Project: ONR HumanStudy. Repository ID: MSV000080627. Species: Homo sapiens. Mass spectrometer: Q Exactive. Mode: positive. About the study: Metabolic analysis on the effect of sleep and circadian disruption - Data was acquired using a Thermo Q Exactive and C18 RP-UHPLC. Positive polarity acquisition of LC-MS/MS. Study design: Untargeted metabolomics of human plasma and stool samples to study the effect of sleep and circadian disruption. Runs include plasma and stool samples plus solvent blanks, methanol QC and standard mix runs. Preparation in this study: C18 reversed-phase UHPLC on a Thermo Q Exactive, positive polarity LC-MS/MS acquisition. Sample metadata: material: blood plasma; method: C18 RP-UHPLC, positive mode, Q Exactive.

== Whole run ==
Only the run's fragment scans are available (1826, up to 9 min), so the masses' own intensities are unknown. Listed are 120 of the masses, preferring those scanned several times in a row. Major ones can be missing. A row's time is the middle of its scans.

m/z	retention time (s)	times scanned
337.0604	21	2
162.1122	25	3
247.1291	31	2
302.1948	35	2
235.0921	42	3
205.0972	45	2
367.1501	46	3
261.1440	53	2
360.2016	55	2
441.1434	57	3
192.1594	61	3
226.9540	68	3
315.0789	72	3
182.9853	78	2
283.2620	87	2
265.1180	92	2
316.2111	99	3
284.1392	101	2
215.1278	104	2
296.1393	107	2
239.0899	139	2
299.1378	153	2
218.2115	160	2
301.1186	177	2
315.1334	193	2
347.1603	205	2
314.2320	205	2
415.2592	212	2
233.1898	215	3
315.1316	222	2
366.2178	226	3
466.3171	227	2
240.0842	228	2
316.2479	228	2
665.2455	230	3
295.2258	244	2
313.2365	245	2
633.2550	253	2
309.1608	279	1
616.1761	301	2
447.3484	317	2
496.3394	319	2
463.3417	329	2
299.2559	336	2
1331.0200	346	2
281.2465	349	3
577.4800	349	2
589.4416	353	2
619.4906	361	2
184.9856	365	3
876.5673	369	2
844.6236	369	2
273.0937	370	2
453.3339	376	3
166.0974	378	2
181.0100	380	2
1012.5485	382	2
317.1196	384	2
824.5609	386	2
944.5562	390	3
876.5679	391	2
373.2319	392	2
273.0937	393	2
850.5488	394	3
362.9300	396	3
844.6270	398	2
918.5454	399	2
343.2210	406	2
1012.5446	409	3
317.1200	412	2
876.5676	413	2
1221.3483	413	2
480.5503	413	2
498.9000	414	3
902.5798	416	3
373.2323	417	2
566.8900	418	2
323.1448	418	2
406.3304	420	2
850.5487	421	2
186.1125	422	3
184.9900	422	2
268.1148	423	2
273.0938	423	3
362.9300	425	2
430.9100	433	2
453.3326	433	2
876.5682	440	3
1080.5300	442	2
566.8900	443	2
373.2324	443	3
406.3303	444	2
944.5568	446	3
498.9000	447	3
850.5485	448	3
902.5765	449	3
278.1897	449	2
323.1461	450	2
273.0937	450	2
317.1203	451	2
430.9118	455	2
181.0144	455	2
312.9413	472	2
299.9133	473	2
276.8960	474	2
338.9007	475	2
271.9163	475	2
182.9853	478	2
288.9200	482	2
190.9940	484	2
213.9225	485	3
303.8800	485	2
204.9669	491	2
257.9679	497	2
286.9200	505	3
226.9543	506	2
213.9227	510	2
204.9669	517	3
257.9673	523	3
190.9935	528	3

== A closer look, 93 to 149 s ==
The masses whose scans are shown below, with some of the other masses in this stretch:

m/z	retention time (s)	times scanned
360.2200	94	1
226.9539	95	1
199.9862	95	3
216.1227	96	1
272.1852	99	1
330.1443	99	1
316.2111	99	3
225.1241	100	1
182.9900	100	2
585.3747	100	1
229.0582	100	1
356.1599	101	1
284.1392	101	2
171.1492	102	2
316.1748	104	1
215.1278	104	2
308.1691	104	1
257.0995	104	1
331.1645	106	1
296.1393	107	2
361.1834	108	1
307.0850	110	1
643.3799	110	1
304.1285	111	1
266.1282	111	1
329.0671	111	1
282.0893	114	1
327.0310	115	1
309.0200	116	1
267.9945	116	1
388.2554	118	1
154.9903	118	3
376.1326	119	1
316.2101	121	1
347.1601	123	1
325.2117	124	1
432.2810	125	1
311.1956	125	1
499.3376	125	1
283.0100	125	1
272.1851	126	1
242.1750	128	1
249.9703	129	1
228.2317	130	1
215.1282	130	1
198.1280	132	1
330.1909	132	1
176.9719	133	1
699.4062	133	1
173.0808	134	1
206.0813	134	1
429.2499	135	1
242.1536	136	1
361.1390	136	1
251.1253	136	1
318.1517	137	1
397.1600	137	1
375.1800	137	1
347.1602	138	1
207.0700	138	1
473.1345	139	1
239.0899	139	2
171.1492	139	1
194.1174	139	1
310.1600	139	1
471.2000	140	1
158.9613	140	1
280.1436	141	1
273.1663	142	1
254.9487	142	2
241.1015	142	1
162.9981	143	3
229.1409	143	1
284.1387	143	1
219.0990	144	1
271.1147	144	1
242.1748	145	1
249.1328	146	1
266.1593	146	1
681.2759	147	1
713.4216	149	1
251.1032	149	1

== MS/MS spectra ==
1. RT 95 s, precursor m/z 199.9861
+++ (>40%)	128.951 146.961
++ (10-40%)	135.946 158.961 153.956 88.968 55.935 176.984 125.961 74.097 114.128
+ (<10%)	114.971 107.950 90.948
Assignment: Likely inorganic or metal-containing ion.

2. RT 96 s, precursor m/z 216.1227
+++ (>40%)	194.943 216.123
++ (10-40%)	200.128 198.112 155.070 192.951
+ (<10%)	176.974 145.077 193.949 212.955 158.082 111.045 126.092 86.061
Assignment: Best ion formula, uncertain: C10H18NO4+. A better scan would help confirm this. Some main peaks are unassigned, so the spectrum may be mixed.

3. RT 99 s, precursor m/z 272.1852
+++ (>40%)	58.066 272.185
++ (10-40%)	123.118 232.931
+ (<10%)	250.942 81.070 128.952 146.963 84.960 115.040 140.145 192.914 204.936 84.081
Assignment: C14H26NO4+; most likely C14H25NO4 as [M+H]+. No structure assigned. A better scan would help confirm this.
Chance of each structure for C14H25NO4 [M+H]+: CC1(C)CC(OC(=O)CCCC(=O)O)CC(C)(C)N1, p=33%; COC(=O)CCC(=O)OC1CC(C)(C)NC(C)(C)C1, p=14%; CC(CC(=O)OC1CC(C)(C)NC(C)(C)C1)C(=O)O, p=6%; CC(C=O)CC(=O)OC1CC(C)(C)N(O)C(C)(C)C1, p=4%; something else, p=43%
Assigned peaks: 58.066 C3H8N+; 81.070 C6H9+; 272.185 C14H26NO4+ precursor

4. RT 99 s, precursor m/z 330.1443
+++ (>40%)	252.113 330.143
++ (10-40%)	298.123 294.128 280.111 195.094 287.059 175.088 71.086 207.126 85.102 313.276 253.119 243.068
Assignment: Best ion formula, uncertain: C17H20N3O4+.

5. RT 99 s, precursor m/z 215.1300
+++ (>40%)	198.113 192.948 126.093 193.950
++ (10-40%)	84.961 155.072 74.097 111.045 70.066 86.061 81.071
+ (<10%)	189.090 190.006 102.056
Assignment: By mass alone: 111.045 C6H7O2+, 81.071 C6H9+, 74.097 C4H12N+, 70.066 C4H8N+. No formula scored well. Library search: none.

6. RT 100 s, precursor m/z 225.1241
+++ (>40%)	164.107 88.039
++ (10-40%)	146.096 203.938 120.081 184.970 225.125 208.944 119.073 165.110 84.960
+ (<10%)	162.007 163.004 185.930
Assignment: By mass alone: 146.096 C10H12N+, 120.081 C8H10N+, 88.039 C3H6NO2+. Often a marker: 120.081 (phenylalanine immonium); isomers are possible. Candidate ion formulas, none certain: C11H17N2O3+, score 0.12. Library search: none.

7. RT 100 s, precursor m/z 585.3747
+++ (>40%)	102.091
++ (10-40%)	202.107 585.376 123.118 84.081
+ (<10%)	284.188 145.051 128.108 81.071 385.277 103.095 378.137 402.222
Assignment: Best ion formula, uncertain: C30H53N2O9+.
Chance of each structure for C30H52N2O9 [M+H]+: CC1(C)CC(OC(=O)CCC(=O)OC2CC(C)(C)N(CCOC(=O)CCC(=O)O)C(C)(C)C2)CC(C)(C)N1CCO (in silico), p=10%; something else, p=90%
Assigned peaks: 84.081 C5H10N+; 102.091 C5H12NO+; 202.107 C9H16NO4+; 585.376 C30H53N2O9+ precursor

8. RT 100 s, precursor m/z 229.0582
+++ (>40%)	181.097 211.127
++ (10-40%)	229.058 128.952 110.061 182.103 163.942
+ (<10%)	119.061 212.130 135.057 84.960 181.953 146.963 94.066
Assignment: By mass alone: 110.061 C6H8NO+, 94.066 C6H8N+. No formula scored well. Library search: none.

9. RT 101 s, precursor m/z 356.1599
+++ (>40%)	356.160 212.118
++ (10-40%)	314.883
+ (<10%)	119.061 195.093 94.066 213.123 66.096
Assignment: Best ion formula, uncertain: C19H22N3O4+.
Chance of each structure for C19H23N3O5 [M+H-H2O]+: OCC1OC(N2CC3CC(C2)c2cc4nccnc4cc23)C(O)C(O)C1O, p=16%; something else, p=84%
Assigned peaks: 94.066 C6H8N+; 119.061 C7H7N2+; 212.118 C13H14N3+; 356.160 C19H22N3O4+ precursor

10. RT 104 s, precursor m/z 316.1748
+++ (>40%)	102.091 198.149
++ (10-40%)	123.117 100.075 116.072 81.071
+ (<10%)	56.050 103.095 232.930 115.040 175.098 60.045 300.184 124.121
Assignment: Candidate ion formulas, none certain: C15H26NO6+, score 0.68. If C15H26NO6+: fragment formulas: 198.149 C11H20NO2+, 123.117 C9H15+, 115.040 C5H7O3+, 102.091 C5H12NO+, 100.075 C5H10NO+, 81.071 C6H9+, 56.050 C3H6N+. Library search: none.

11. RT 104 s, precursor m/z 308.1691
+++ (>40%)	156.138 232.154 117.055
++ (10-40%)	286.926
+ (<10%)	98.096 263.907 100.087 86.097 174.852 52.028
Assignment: By mass alone: 117.055 C5H9O3+, 98.096 C6H12N+, 86.097 C5H12N+. Candidate ion formulas, none certain: C13H26NO7+, score 0.25. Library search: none.

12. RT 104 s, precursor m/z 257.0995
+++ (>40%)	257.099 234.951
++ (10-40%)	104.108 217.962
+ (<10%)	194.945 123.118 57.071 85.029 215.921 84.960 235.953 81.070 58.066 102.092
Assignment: Best ion formula, uncertain: C10H18NaO6+.

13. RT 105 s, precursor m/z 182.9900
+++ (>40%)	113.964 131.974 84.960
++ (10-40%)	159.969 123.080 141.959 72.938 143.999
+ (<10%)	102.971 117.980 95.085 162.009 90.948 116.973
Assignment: Likely inorganic or metal-containing ion.

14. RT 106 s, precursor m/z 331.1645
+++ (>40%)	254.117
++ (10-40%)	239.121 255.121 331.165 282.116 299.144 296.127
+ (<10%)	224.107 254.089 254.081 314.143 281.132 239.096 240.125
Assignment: Mass differences fit H2O + NH3 to 296.127. Candidate ion formulas, none certain: C18H23N2O4+, score 0.23. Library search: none.

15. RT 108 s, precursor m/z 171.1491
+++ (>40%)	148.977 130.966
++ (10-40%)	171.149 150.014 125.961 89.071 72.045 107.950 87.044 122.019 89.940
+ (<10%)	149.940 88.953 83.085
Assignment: Best ion formula, uncertain: C9H19N2O+. Some main peaks are unassigned, so the spectrum may be mixed.

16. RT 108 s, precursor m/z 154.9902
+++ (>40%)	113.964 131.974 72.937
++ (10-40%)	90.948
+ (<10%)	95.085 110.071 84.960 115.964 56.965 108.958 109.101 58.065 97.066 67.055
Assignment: Likely inorganic or metal-containing ion.

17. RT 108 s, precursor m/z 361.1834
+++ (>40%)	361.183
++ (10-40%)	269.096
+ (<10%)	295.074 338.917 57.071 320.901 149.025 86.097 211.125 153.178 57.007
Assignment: By mass alone: 86.097 C5H12N+, 57.071 C4H9+. Often a marker: 86.097 (leucine or isoleucine immonium); isomers are possible. No formula scored well. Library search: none.

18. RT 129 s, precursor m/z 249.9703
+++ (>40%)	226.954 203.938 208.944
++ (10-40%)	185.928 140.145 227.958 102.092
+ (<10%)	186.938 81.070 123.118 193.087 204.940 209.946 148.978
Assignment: Likely inorganic or metal-containing ion.

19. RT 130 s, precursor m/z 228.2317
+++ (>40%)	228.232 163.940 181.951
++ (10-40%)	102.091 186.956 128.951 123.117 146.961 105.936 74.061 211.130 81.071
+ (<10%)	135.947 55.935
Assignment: Likely inorganic or metal-containing ion.

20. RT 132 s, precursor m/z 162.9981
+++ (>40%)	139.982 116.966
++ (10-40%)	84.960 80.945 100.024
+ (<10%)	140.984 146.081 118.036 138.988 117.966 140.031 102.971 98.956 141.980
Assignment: Likely inorganic or metal-containing ion.

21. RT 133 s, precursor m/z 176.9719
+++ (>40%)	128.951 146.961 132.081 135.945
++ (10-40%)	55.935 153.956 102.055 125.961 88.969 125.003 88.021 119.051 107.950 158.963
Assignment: Likely inorganic or metal-containing ion.

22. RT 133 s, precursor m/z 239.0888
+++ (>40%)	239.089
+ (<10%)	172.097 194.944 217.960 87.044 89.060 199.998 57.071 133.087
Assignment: Best ion formula, uncertain: C10H16NaO5+. A better scan would help confirm this.

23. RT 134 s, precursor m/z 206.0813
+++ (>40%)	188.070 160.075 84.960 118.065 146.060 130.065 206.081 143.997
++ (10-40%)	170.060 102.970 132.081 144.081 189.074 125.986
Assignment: Likely Indolelactic acid, O=C(O)C(O)Cc1c[nH]c2ccccc12 (C11H11NO3, [M+H]+). Likely class: Indoles and derivatives.
Chance of each structure for C11H11NO3 [M+H]+: Indolelactic acid, O=C(O)C(O)Cc1c[nH]c2ccccc12, p=88%; something else, p=12%
Assigned peaks: 118.065 C8H8N+ (*c1c[nH]c2ccccc12); 130.065 C9H8N+ indolylmethyl (quinolinium); 132.081 C9H10N+ (*Cc1c[nH]c2ccccc12); 144.081 C10H10N+; 146.060 C9H8NO+; 160.075 C10H10NO+; 170.060 C11H8NO+; 188.070 C11H10NO2+; 206.081 C11H12NO3+ precursor

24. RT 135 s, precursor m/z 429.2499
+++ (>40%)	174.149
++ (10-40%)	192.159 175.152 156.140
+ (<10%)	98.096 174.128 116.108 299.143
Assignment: By mass alone: 98.096 C6H12N+. Candidate ion formulas, none certain: C23H33N4O4+, score 0.08. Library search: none.

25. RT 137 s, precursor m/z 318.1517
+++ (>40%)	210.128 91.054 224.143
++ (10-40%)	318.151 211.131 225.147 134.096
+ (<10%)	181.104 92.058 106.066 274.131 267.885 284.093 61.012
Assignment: By mass alone: 134.096 C9H12N+, 106.066 C7H8N+, 91.054 C7H7+. Often a marker: 91.054 (benzyl or tropylium); isomers are possible. Candidate ion formulas, none certain: C18H24NO2S+, score 0.47; C18H21FNO3+, score 0.12. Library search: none.

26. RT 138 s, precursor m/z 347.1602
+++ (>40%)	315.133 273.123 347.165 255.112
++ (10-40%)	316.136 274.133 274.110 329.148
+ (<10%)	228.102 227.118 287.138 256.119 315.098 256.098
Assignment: Mass differences fit CH4O to 315.133. Candidate ion formulas, none certain: C18H23N2O5+, score 0.78. If right, neutral C18H22N2O5, [M+H]+. If C18H23N2O5+: fragment formulas: 329.148 C18H21N2O4+, 315.133 C17H19N2O4+, 287.138 C16H19N2O3+, 273.123 C15H17N2O3+, 256.119 C12H18NO5+, 255.112 C15H15N2O2+, 228.102 C14H14NO2+, 227.118 C14H15N2O+. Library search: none.

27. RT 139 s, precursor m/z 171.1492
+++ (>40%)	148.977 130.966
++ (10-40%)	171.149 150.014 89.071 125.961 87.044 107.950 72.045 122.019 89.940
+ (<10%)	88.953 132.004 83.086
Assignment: Best ion formula, uncertain: C9H19N2O+. A better scan would help confirm this. Some main peaks are unassigned, so the spectrum may be mixed.

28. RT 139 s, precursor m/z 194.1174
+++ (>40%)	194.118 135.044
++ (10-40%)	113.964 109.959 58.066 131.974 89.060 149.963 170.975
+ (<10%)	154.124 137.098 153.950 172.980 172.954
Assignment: The ion is C11H16NO2+.

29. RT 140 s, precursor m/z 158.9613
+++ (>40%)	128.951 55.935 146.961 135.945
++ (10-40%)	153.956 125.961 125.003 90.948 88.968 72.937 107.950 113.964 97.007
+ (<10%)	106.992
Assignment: Likely salt cluster ion.

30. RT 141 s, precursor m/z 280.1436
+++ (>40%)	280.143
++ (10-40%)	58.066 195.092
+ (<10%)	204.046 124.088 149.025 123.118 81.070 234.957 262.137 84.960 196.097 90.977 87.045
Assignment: C17H18N3O+; most likely C17H17N3O as [M+H]+. No structure assigned.
Chance of each structure for C17H17N3O [M+H]+: CN1CCN2c3ncccc3Cc3ccccc3C2C1=O, p=40%; something else, p=60%
Assigned peaks: 58.066 C3H8N+; 81.070 C6H9+; 195.092 C13H11N2+; 280.143 C17H18N3O+ precursor

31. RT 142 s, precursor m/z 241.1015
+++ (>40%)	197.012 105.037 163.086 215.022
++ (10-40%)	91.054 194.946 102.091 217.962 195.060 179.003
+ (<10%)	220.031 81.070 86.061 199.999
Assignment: Mass differences fit C2H6O to 195.060. By mass alone: 91.054 C7H7+, 86.061 C4H8NO+, 81.070 C6H9+. Often a marker: 91.054 (benzyl or tropylium); isomers are possible. No formula scored well. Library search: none.

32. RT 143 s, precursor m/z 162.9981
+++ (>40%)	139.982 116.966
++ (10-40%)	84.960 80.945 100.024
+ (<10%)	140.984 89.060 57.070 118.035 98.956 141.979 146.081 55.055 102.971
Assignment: Likely inorganic or metal-containing ion.

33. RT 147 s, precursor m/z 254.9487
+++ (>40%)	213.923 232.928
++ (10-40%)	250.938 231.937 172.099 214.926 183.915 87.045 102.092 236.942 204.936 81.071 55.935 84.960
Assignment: Likely inorganic or metal-containing ion.

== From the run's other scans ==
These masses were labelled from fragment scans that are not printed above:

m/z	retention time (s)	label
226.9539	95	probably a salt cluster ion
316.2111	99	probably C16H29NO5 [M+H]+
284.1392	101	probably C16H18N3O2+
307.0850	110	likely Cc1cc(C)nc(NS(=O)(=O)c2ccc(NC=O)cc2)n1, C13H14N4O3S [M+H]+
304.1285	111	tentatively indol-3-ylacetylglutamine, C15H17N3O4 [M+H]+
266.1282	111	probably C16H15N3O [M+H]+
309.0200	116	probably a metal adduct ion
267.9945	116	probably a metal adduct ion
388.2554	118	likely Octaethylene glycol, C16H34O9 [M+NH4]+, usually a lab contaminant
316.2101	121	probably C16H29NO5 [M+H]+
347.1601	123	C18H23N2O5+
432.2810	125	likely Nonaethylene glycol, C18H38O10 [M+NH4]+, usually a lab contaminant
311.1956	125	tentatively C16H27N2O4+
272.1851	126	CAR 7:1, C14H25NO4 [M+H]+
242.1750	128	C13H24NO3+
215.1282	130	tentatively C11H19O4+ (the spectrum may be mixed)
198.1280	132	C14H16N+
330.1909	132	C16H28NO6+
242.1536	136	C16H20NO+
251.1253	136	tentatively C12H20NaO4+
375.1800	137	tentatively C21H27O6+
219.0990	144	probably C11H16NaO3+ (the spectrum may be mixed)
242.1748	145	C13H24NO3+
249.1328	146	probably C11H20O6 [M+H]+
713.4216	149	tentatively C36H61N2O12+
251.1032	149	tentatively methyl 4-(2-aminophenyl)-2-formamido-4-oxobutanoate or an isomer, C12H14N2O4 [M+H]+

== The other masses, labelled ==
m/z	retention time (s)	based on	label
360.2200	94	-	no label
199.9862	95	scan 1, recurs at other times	probably an inorganic or metal-containing ion (perhaps background, or a peak's tail)
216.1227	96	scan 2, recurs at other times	tentatively C10H18NO4+ (the spectrum may be mixed) (perhaps background, or a peak's tail)
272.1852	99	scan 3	probably C14H25NO4 [M+H]+
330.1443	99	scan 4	tentatively C17H20N3O4+
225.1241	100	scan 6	no label
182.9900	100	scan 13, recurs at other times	probably an inorganic or metal-containing ion (perhaps background, or a peak's tail)
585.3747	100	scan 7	tentatively C30H53N2O9+
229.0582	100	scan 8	no label
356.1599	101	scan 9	tentatively C19H22N3O4+
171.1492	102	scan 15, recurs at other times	tentatively C9H19N2O+ (the spectrum may be mixed) (perhaps background, or a peak's tail)
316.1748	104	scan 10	no label
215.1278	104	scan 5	no label
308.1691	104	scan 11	no label
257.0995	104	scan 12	tentatively C10H18NaO6+
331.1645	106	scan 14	no label
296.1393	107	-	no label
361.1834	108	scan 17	no label
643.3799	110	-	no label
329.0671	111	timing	probably [M+Na]+ of the molecule that gives 307.0850 (likely Cc1cc(C)nc(NS(=O)(=O)c2ccc(NC=O)cc2)n1)
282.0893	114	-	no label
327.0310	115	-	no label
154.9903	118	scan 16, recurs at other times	probably an inorganic or metal-containing ion (perhaps background, or a peak's tail)
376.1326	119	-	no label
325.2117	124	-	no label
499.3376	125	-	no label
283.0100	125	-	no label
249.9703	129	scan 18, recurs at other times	probably an inorganic or metal-containing ion (perhaps background, or a peak's tail)
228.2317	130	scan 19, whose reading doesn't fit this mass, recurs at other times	no label (perhaps background, or a peak's tail)
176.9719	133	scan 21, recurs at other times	probably an inorganic or metal-containing ion (perhaps background, or a peak's tail)
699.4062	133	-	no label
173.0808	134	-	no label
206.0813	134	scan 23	likely Indolelactic acid, C11H11NO3 [M+H]+
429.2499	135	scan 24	no label
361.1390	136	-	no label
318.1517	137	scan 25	no label
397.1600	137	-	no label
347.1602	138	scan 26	no label
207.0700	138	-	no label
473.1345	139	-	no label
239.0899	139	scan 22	tentatively C10H16NaO5+
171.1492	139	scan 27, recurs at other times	tentatively C9H19N2O+ (the spectrum may be mixed) (perhaps background, or a peak's tail)
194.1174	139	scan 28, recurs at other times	probably C11H16NO2+ (perhaps background, or a peak's tail)
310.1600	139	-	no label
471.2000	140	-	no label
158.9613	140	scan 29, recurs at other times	probably a salt cluster ion (perhaps background, or a peak's tail)
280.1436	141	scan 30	probably C17H17N3O [M+H]+
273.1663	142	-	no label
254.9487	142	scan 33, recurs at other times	probably an inorganic or metal-containing ion (perhaps background, or a peak's tail)
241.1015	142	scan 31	no label
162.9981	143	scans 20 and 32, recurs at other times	probably an inorganic or metal-containing ion (perhaps background, or a peak's tail)
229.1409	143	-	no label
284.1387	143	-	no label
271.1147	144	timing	probably [M+Na]+ of the molecule that gives 249.1328 (C11H20O6)
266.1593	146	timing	probably [M+NH4]+ of the molecule that gives 249.1328 (C11H20O6)
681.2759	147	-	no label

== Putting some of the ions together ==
- At 110 s, 2 masses probably come from one molecule, likely Cc1cc(C)nc(NS(=O)(=O)c2ccc(NC=O)cc2)n1 (C13H14N4O3S): 307.0850 [M+H]+ and 329.0671 [M+Na]+.
- At 146 s, 3 masses probably come from one molecule, C11H20O6: 249.1328 [M+H]+, 271.1147 [M+Na]+ and 266.1593 [M+NH4]+.